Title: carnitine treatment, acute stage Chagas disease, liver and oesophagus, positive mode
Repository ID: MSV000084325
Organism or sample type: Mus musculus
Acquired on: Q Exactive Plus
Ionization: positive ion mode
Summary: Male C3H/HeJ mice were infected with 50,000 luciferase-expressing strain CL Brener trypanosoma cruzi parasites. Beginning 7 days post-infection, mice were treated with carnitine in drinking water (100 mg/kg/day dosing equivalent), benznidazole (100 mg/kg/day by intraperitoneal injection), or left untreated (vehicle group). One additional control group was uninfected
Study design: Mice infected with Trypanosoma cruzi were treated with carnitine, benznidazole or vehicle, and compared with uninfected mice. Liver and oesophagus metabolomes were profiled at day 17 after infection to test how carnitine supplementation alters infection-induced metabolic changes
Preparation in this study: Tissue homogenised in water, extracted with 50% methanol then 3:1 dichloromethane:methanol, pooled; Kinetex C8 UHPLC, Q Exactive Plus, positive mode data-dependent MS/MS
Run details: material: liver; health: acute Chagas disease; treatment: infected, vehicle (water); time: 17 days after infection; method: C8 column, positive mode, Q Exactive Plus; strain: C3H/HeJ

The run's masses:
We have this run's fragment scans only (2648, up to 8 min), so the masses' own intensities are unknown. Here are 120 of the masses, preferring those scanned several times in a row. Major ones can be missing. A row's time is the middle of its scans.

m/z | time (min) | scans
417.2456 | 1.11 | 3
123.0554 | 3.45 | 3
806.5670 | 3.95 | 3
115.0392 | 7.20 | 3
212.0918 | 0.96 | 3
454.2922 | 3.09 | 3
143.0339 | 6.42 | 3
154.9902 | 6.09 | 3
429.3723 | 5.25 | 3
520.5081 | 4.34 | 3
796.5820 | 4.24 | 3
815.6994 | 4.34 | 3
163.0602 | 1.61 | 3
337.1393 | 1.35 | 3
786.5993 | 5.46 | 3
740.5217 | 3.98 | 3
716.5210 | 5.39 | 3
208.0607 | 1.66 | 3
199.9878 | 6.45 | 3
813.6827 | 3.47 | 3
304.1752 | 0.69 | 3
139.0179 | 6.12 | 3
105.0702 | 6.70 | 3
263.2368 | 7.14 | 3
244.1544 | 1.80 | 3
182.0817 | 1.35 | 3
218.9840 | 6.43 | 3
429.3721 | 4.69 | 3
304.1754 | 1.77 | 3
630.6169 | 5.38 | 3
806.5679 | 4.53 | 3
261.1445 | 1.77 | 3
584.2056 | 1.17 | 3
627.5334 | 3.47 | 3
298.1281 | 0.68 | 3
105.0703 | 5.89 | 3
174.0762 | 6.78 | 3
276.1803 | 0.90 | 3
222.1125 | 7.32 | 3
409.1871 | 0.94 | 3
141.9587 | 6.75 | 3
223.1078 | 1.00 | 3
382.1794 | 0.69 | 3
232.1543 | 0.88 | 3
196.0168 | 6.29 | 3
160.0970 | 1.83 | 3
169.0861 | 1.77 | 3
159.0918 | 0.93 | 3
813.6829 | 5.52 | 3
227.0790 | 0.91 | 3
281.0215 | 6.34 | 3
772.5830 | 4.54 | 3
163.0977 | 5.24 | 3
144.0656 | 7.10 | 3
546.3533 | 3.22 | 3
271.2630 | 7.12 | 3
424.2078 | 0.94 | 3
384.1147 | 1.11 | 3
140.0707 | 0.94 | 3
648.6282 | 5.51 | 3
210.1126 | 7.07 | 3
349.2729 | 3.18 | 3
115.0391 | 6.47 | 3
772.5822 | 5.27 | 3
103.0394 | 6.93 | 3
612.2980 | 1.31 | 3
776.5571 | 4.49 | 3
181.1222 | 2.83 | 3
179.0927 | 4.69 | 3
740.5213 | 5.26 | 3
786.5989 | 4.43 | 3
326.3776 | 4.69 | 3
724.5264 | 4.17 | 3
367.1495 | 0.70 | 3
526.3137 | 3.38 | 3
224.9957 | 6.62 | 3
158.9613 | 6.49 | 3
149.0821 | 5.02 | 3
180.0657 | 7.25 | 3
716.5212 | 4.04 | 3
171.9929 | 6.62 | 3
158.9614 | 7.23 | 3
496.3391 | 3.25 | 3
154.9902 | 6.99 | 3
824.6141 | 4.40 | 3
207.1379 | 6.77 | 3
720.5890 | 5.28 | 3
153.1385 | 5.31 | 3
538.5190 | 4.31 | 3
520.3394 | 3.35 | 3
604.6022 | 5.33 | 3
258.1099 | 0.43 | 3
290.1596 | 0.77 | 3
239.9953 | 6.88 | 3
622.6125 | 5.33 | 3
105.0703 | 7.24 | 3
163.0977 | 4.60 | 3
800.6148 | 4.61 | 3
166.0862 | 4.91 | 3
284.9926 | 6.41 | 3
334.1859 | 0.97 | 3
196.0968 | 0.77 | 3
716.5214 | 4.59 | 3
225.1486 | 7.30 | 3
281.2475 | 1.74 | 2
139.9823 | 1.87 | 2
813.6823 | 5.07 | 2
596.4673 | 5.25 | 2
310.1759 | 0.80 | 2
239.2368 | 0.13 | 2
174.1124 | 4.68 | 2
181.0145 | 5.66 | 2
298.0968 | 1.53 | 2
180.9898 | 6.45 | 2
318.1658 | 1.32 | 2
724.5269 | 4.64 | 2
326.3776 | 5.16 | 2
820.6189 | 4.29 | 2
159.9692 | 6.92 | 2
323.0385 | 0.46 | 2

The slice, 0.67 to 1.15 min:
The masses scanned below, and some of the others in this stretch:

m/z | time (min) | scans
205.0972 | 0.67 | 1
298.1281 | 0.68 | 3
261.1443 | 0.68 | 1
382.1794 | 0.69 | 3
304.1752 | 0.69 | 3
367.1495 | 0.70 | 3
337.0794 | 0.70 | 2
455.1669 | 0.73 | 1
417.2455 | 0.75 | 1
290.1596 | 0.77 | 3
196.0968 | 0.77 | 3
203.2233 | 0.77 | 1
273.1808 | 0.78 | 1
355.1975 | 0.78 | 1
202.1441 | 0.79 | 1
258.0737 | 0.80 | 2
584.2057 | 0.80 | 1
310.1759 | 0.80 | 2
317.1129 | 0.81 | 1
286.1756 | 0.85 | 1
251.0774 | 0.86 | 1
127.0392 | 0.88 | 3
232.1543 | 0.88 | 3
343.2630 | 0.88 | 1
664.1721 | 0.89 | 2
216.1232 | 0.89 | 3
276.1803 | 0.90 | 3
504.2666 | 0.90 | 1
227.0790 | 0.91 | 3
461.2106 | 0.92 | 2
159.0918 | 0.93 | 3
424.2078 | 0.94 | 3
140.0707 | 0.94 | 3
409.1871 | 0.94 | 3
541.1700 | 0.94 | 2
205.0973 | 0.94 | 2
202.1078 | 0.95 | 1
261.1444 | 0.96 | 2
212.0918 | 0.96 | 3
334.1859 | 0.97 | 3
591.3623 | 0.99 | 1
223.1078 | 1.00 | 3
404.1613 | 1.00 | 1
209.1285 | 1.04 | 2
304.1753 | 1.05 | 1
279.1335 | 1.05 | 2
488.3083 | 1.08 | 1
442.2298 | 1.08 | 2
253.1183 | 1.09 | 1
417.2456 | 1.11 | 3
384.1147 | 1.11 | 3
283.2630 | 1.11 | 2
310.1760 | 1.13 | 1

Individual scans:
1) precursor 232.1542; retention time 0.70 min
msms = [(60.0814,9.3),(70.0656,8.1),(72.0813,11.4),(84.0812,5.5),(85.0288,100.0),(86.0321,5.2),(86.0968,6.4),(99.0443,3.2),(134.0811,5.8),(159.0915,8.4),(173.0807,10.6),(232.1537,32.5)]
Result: Fragments: 173.0807 C8H13O4+, 86.0968 C5H12N+, 85.0288 C4H5O2+, 72.0813 C4H10N+, 70.0656 C4H8N+, 60.0814 C3H10N+. Lipid: CAR 4:0 (C11H21NO4, [M+H]+).

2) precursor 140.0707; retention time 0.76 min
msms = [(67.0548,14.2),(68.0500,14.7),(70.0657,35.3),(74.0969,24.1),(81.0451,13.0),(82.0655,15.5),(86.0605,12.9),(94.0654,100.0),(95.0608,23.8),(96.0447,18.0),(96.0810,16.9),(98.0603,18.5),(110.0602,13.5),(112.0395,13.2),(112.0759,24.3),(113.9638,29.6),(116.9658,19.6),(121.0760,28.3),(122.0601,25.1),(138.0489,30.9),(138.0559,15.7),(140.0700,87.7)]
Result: Fragment formulas: 122.0601 C7H8NO+, 112.0759 C6H10NO+, 94.0654 C6H8N+, 70.0657 C4H8N+. Tentative composition C7H10NO2+. Estimated probability 0.82.

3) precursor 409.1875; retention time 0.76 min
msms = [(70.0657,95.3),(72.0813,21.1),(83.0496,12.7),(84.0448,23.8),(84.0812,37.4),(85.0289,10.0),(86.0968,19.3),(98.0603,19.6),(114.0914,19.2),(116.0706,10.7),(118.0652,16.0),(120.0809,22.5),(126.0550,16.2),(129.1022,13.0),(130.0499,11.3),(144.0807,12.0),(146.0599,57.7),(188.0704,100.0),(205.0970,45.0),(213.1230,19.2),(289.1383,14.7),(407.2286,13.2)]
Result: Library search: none. Formula: undetermined. By mass alone: 120.0809 C8H10N+, 84.0812 C5H10N+, 84.0448 C4H6NO+, 72.0813 C4H10N+, 70.0657 C4H8N+. Commonly read as 120.0809 (phenylalanine immonium), 84.0812 (lysine or pipecolate immonium), 84.0448 (glutamate or glutamine fragment), though other structures fit.

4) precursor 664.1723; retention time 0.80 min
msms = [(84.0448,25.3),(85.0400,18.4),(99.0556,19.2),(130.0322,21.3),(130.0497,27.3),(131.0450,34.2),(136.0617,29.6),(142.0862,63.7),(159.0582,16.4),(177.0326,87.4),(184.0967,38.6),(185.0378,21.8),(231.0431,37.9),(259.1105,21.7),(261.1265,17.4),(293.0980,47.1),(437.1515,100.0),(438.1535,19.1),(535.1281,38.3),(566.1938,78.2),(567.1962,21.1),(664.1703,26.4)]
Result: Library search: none. Formula: undetermined. By mass alone: 130.0497 C5H8NO3+, 99.0556 C4H7N2O+, 85.0400 C3H5N2O+, 84.0448 C4H6NO+. Commonly read as 84.0448 (glutamate or glutamine fragment), though other structures fit.

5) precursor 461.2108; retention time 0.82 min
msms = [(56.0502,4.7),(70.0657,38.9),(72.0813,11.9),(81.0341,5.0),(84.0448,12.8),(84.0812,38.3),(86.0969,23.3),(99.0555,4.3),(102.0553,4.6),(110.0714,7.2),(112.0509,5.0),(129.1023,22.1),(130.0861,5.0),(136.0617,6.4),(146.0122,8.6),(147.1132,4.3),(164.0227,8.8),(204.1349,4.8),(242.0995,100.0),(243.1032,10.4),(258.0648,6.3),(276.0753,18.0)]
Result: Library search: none. Ranked ion formulas (unconfirmed): C19H30N6NaO6+ 0.45. By mass alone: 86.0969 C5H12N+, 84.0812 C5H10N+, 84.0448 C4H6NO+, 72.0813 C4H10N+, 70.0657 C4H8N+. Commonly read as 86.0969 (leucine or isoleucine immonium), 84.0812 (lysine or pipecolate immonium), 70.0657 (proline immonium), though other structures fit.

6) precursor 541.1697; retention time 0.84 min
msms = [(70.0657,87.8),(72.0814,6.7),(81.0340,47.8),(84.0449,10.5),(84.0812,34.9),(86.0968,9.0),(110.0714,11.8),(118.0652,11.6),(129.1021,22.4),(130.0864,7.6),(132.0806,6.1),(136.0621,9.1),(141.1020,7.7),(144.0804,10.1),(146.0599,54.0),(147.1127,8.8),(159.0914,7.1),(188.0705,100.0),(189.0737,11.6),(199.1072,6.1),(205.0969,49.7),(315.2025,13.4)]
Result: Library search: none. Formula: undetermined. By mass alone: 118.0652 C8H8N+, 110.0714 C5H8N3+, 84.0812 C5H10N+, 81.0340 C5H5O+, 70.0657 C4H8N+. Commonly read as 84.0812 (lysine or pipecolate immonium), 70.0657 (proline immonium), though other structures fit.

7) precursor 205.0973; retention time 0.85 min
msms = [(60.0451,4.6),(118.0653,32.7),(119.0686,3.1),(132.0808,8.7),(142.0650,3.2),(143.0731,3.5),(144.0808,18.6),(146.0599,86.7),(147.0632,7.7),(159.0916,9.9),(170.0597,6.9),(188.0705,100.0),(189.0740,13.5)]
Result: Assigned product ions: 188.0705 C11H10NO2+, 146.0599 C9H8NO+. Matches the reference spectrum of Tryptophan. Formula C11H12N2O2, ion [M+H]+, structure c1ccc2[nH]cc(CC(N)C(=O)O)c2c1. Could also be O=C(O)CNCc1c[nH]c2ccccc12. Class: Organoheterocyclic compounds / Indoles and derivatives.

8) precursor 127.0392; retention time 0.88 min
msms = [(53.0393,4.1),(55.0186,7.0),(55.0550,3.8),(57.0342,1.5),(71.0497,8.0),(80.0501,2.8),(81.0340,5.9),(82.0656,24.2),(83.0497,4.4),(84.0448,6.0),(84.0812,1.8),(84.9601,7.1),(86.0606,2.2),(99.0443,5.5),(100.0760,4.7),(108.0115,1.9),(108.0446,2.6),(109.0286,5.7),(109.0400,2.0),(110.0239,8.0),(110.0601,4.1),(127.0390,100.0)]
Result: Fragment formulas: 109.0286 C6H5O2+, 81.0340 C5H5O+, 71.0497 C4H7O+, 55.0186 C3H3O+. Tentative composition C6H7O3+.

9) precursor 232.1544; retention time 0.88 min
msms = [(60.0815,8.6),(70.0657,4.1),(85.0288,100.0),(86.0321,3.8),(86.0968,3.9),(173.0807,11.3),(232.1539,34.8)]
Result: Neutral losses: C3H9N (trimethylamine) to 173.0807. Diagnostic: 85.0288 acylcarnitine marker, 60.0815 protonated trimethylamine. [M+H]+ of CAR 4:0, C11H21NO4; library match, given at the level the spectrum supports. Branching and the place of the chain on the backbone are not determined. Class: acylcarnitine.

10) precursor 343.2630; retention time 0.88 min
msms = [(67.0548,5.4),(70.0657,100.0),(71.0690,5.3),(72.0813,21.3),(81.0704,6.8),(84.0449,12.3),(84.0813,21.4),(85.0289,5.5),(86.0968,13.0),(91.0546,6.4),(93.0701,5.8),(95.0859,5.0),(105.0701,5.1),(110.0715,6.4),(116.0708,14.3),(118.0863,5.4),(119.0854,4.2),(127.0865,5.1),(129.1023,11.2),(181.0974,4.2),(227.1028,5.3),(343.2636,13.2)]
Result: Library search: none. Formula: undetermined. By mass alone: 116.0708 C5H10NO2+, 86.0968 C5H12N+, 84.0813 C5H10N+, 72.0813 C4H10N+, 70.0657 C4H8N+. Commonly read as 84.0813 (lysine or pipecolate immonium), 70.0657 (proline immonium), though other structures fit.

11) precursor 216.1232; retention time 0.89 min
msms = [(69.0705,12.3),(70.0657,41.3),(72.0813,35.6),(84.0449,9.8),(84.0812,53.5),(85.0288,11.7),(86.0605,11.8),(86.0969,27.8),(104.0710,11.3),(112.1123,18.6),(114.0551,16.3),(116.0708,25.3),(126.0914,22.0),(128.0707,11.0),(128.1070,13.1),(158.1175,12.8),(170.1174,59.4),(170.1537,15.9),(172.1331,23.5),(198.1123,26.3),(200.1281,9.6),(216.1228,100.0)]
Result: Assigned ions: 170.1174 C9H16NO2+, 84.0812 C5H10N+. Likely formula C10H17NO4 ([M+H]+, ion C10H18NO4+). Estimated probability 0.79.

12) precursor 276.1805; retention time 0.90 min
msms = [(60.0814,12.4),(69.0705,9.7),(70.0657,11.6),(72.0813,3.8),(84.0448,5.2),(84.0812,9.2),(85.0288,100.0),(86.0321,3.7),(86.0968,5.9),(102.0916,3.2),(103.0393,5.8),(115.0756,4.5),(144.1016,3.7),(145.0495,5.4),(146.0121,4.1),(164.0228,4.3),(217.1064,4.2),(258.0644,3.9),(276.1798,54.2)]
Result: Assigned ions: 85.0288 C4H5O2+, 70.0657 C4H8N+, 60.0814 C3H10N+. Fragments are those of a acylcarnitine. Mass fits CAR 6:0;O, C13H25NO5, as [M+H]+.

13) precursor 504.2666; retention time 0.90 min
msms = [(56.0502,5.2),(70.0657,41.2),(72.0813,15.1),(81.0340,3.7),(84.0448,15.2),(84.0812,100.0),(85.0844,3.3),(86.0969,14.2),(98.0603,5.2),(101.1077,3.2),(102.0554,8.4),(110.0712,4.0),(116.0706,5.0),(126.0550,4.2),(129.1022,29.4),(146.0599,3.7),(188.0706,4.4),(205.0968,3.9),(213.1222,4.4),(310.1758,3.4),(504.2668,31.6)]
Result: Fragment formulas: 84.0812 C5H10N+, 70.0657 C4H8N+. Likely formula C21H37N5O9 ([M+H]+, ion C21H38N5O9+). Estimated probability 0.94. Class: Polypeptides.

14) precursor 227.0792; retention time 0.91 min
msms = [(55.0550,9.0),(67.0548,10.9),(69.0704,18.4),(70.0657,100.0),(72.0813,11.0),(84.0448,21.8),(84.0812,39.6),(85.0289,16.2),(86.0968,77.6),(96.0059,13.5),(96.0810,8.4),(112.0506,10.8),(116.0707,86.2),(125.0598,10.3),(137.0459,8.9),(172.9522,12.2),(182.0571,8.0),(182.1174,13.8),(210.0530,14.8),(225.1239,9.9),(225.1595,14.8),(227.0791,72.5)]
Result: Appears at about the same time as scan 7, and the two masses fit one molecule, C11H12N2O2, as [M+H]+ there and [M+Na]+ here. So this ion is probably C11H12N2NaO2+.

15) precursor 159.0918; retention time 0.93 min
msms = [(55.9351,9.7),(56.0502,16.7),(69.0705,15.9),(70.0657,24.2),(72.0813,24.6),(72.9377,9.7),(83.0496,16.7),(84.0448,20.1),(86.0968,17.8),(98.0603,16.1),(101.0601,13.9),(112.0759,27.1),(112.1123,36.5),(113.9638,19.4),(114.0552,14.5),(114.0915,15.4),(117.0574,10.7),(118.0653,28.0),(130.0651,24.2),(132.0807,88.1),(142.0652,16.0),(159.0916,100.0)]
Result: Assigned product ions: 132.0807 C9H10N+, 130.0651 C9H8N+, 118.0653 C8H8N+, 70.0657 C4H8N+. Tentative composition C10H11N2+.

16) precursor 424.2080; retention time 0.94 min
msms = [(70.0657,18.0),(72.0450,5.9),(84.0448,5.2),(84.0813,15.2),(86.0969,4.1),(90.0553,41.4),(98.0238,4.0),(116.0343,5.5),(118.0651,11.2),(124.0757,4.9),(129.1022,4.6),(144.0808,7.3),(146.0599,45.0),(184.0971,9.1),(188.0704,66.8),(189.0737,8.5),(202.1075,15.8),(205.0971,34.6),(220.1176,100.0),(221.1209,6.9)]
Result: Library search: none. Ranked ion formulas (unconfirmed): C20H30N3O7+ 0.13. By mass alone: 144.0808 C10H10N+, 118.0651 C8H8N+, 90.0553 C3H8NO2+, 84.0813 C5H10N+, 70.0657 C4H8N+. Commonly read as 84.0813 (lysine or pipecolate immonium), 70.0657 (proline immonium), though other structures fit.

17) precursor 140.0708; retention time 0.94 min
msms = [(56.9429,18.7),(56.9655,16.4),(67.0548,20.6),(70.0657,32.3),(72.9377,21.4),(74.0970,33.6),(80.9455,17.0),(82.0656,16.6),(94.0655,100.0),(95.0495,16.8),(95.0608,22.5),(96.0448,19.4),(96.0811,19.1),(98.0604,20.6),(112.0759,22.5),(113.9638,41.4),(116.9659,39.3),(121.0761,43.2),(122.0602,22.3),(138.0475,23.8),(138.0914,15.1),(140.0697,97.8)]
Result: Assigned product ions: 122.0602 C7H8NO+, 112.0759 C6H10NO+, 94.0655 C6H8N+, 70.0657 C4H8N+. The ion is C7H10NO2+. Estimated probability 0.99.

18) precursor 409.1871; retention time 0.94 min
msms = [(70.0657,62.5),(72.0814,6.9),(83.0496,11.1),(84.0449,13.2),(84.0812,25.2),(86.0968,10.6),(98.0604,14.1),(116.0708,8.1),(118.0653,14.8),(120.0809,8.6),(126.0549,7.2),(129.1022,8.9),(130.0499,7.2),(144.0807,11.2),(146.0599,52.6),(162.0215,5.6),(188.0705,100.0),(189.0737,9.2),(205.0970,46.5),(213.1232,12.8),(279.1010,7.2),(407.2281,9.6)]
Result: Elutes with scan 7, and the two masses fit one molecule, C11H12N2O2, as [M+H]+ there and [2M+H]+ here. That would make the ion C22H25N4O4+.

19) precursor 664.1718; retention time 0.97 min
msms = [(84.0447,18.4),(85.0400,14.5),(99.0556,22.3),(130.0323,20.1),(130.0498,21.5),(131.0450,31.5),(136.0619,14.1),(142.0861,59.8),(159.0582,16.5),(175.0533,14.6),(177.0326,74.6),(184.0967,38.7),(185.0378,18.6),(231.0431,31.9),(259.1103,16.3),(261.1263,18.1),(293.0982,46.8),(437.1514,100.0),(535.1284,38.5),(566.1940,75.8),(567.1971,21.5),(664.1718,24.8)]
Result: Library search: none. Formula: undetermined. By mass alone: 136.0619 C5H6N5+, 130.0498 C5H8NO3+, 99.0556 C4H7N2O+, 85.0400 C3H5N2O+, 84.0447 C4H6NO+. Commonly read as 84.0447 (glutamate or glutamine fragment), though other structures fit.

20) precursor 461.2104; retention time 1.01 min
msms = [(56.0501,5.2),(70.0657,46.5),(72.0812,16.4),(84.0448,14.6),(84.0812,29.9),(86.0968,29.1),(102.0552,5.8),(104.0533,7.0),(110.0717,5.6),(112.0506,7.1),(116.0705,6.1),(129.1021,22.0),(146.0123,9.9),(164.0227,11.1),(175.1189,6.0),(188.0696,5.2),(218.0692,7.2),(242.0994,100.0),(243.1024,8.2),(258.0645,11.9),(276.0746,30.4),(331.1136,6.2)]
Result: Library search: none. Ranked ion formulas (unconfirmed): C19H30N6NaO6+ 0.38. By mass alone: 86.0968 C5H12N+, 84.0812 C5H10N+, 84.0448 C4H6NO+, 72.0812 C4H10N+, 70.0657 C4H8N+. Commonly read as 86.0968 (leucine or isoleucine immonium), 84.0812 (lysine or pipecolate immonium), 70.0657 (proline immonium), though other structures fit.

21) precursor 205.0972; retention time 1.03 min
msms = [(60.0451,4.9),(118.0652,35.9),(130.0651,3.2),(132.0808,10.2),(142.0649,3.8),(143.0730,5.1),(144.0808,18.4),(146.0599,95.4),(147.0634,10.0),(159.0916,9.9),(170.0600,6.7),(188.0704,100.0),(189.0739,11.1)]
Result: Neutral losses: H3N (ammonia) to 188.0704. Neutral formula C11H12N2O2 ([M+H]+); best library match Tryptophan, SMILES C(N)(Cc1c[nH]c2ccccc12)C(=O)O. Ambiguous: O=C(O)CNCc1c[nH]c2ccccc12 fits too. Compound class: Organoheterocyclic compounds > Indoles and derivatives.

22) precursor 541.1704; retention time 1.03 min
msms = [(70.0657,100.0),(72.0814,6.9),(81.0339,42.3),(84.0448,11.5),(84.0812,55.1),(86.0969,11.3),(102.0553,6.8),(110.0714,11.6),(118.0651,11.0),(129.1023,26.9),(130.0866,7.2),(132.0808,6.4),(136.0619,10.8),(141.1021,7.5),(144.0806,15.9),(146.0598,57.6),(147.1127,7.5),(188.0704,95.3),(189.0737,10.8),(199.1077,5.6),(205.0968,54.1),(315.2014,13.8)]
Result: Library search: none. Formula: undetermined. By mass alone: 144.0806 C10H10N+, 110.0714 C5H8N3+, 84.0812 C5H10N+, 81.0339 C5H5O+, 70.0657 C4H8N+. Commonly read as 84.0812 (lysine or pipecolate immonium), 70.0657 (proline immonium), though other structures fit.

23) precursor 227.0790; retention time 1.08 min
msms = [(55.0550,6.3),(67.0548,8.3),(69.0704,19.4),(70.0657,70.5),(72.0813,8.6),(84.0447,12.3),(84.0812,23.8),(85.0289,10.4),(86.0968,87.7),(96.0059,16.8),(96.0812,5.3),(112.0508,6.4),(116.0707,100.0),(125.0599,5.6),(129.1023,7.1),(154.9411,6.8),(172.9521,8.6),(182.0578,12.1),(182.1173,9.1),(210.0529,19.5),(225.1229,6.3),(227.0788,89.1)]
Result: This mass peaks at the same time as that of scan 7, and together they fit one molecule, C11H12N2O2, as [M+H]+ there and [M+Na]+ here. That would make the ion C11H12N2NaO2+.

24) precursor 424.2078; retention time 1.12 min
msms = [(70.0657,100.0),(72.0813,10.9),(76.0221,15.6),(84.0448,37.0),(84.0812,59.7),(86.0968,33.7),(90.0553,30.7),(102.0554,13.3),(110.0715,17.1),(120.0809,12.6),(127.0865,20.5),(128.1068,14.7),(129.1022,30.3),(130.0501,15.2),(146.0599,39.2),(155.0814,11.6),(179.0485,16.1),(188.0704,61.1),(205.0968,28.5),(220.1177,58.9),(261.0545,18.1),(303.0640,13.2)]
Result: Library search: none. Ranked ion formulas (unconfirmed): C20H30N3O7+ 0.28. By mass alone: 90.0553 C3H8NO2+, 86.0968 C5H12N+, 84.0812 C5H10N+, 84.0448 C4H6NO+, 70.0657 C4H8N+. Commonly read as 86.0968 (leucine or isoleucine immonium), 84.0812 (lysine or pipecolate immonium), 84.0448 (glutamate or glutamine fragment), though other structures fit.

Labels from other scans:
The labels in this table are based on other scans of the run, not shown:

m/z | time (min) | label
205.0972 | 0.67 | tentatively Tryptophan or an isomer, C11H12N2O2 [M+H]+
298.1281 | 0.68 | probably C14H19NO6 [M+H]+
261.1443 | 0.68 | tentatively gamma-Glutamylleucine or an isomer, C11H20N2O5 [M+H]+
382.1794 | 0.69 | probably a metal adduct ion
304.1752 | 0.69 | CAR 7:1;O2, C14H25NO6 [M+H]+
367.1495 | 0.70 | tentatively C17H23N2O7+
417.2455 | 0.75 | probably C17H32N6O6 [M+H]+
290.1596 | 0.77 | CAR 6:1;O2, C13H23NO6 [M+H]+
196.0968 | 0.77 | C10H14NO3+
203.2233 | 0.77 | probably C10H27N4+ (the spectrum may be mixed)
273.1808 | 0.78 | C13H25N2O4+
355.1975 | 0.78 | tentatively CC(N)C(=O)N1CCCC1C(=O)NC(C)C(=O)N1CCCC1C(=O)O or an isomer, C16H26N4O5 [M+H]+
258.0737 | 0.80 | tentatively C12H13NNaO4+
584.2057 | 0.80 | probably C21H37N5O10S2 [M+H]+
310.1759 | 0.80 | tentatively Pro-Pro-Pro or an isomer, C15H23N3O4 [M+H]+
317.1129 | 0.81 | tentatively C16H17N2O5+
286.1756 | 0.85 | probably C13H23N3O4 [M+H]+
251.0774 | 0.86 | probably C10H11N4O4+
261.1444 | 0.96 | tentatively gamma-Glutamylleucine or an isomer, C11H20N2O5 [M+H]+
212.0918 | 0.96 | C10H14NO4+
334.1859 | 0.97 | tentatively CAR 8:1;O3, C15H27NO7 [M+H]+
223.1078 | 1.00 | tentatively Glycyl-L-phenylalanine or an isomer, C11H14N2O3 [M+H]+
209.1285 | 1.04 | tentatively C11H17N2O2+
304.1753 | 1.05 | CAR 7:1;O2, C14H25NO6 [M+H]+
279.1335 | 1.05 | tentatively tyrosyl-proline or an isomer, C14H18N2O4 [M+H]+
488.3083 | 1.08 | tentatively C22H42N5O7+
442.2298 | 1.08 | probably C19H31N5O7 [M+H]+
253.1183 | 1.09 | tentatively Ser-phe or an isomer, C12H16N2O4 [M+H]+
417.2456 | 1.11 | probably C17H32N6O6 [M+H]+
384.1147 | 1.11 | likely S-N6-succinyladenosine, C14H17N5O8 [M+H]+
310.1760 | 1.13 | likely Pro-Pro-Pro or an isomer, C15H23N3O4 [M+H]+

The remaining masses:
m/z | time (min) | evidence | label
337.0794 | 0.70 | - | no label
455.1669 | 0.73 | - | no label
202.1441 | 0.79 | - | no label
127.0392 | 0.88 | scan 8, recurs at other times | tentatively C6H7O3+ (perhaps background, or a peak's tail)
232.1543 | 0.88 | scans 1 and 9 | CAR 4:0, C11H21NO4 [M+H]+
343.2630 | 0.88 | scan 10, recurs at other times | no label (perhaps background, or a peak's tail)
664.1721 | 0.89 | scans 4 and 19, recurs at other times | no label (perhaps background, or a peak's tail)
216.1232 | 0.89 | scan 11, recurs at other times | probably C10H17NO4 [M+H]+ (perhaps background, or a peak's tail)
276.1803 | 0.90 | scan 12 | CAR 6:0;O, C13H25NO5 [M+H]+
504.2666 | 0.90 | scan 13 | probably C21H37N5O9 [M+H]+
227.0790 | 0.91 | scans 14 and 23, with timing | probably [M+Na]+ of the molecule that gives 205.0973 (putatively Tryptophan or an isomer)
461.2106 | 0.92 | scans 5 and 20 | no label
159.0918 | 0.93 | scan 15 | tentatively C10H11N2+
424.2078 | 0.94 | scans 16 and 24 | no label
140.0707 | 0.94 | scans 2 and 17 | tentatively C7H10NO2+
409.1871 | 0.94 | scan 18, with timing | probably [2M+H]+ of the molecule that gives 205.0973 (putatively Tryptophan or an isomer)
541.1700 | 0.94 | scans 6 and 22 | no label
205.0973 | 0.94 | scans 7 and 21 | putatively Tryptophan or an isomer, C11H12N2O2 [M+H]+
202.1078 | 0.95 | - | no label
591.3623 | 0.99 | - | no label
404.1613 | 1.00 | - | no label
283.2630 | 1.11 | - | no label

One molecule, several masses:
- At 0.94 min, 3 masses probably come from one molecule, putatively Tryptophan or an isomer (C11H12N2O2): 205.0973 [M+H]+, 227.0790 [M+Na]+ and 409.1871 [2M+H]+.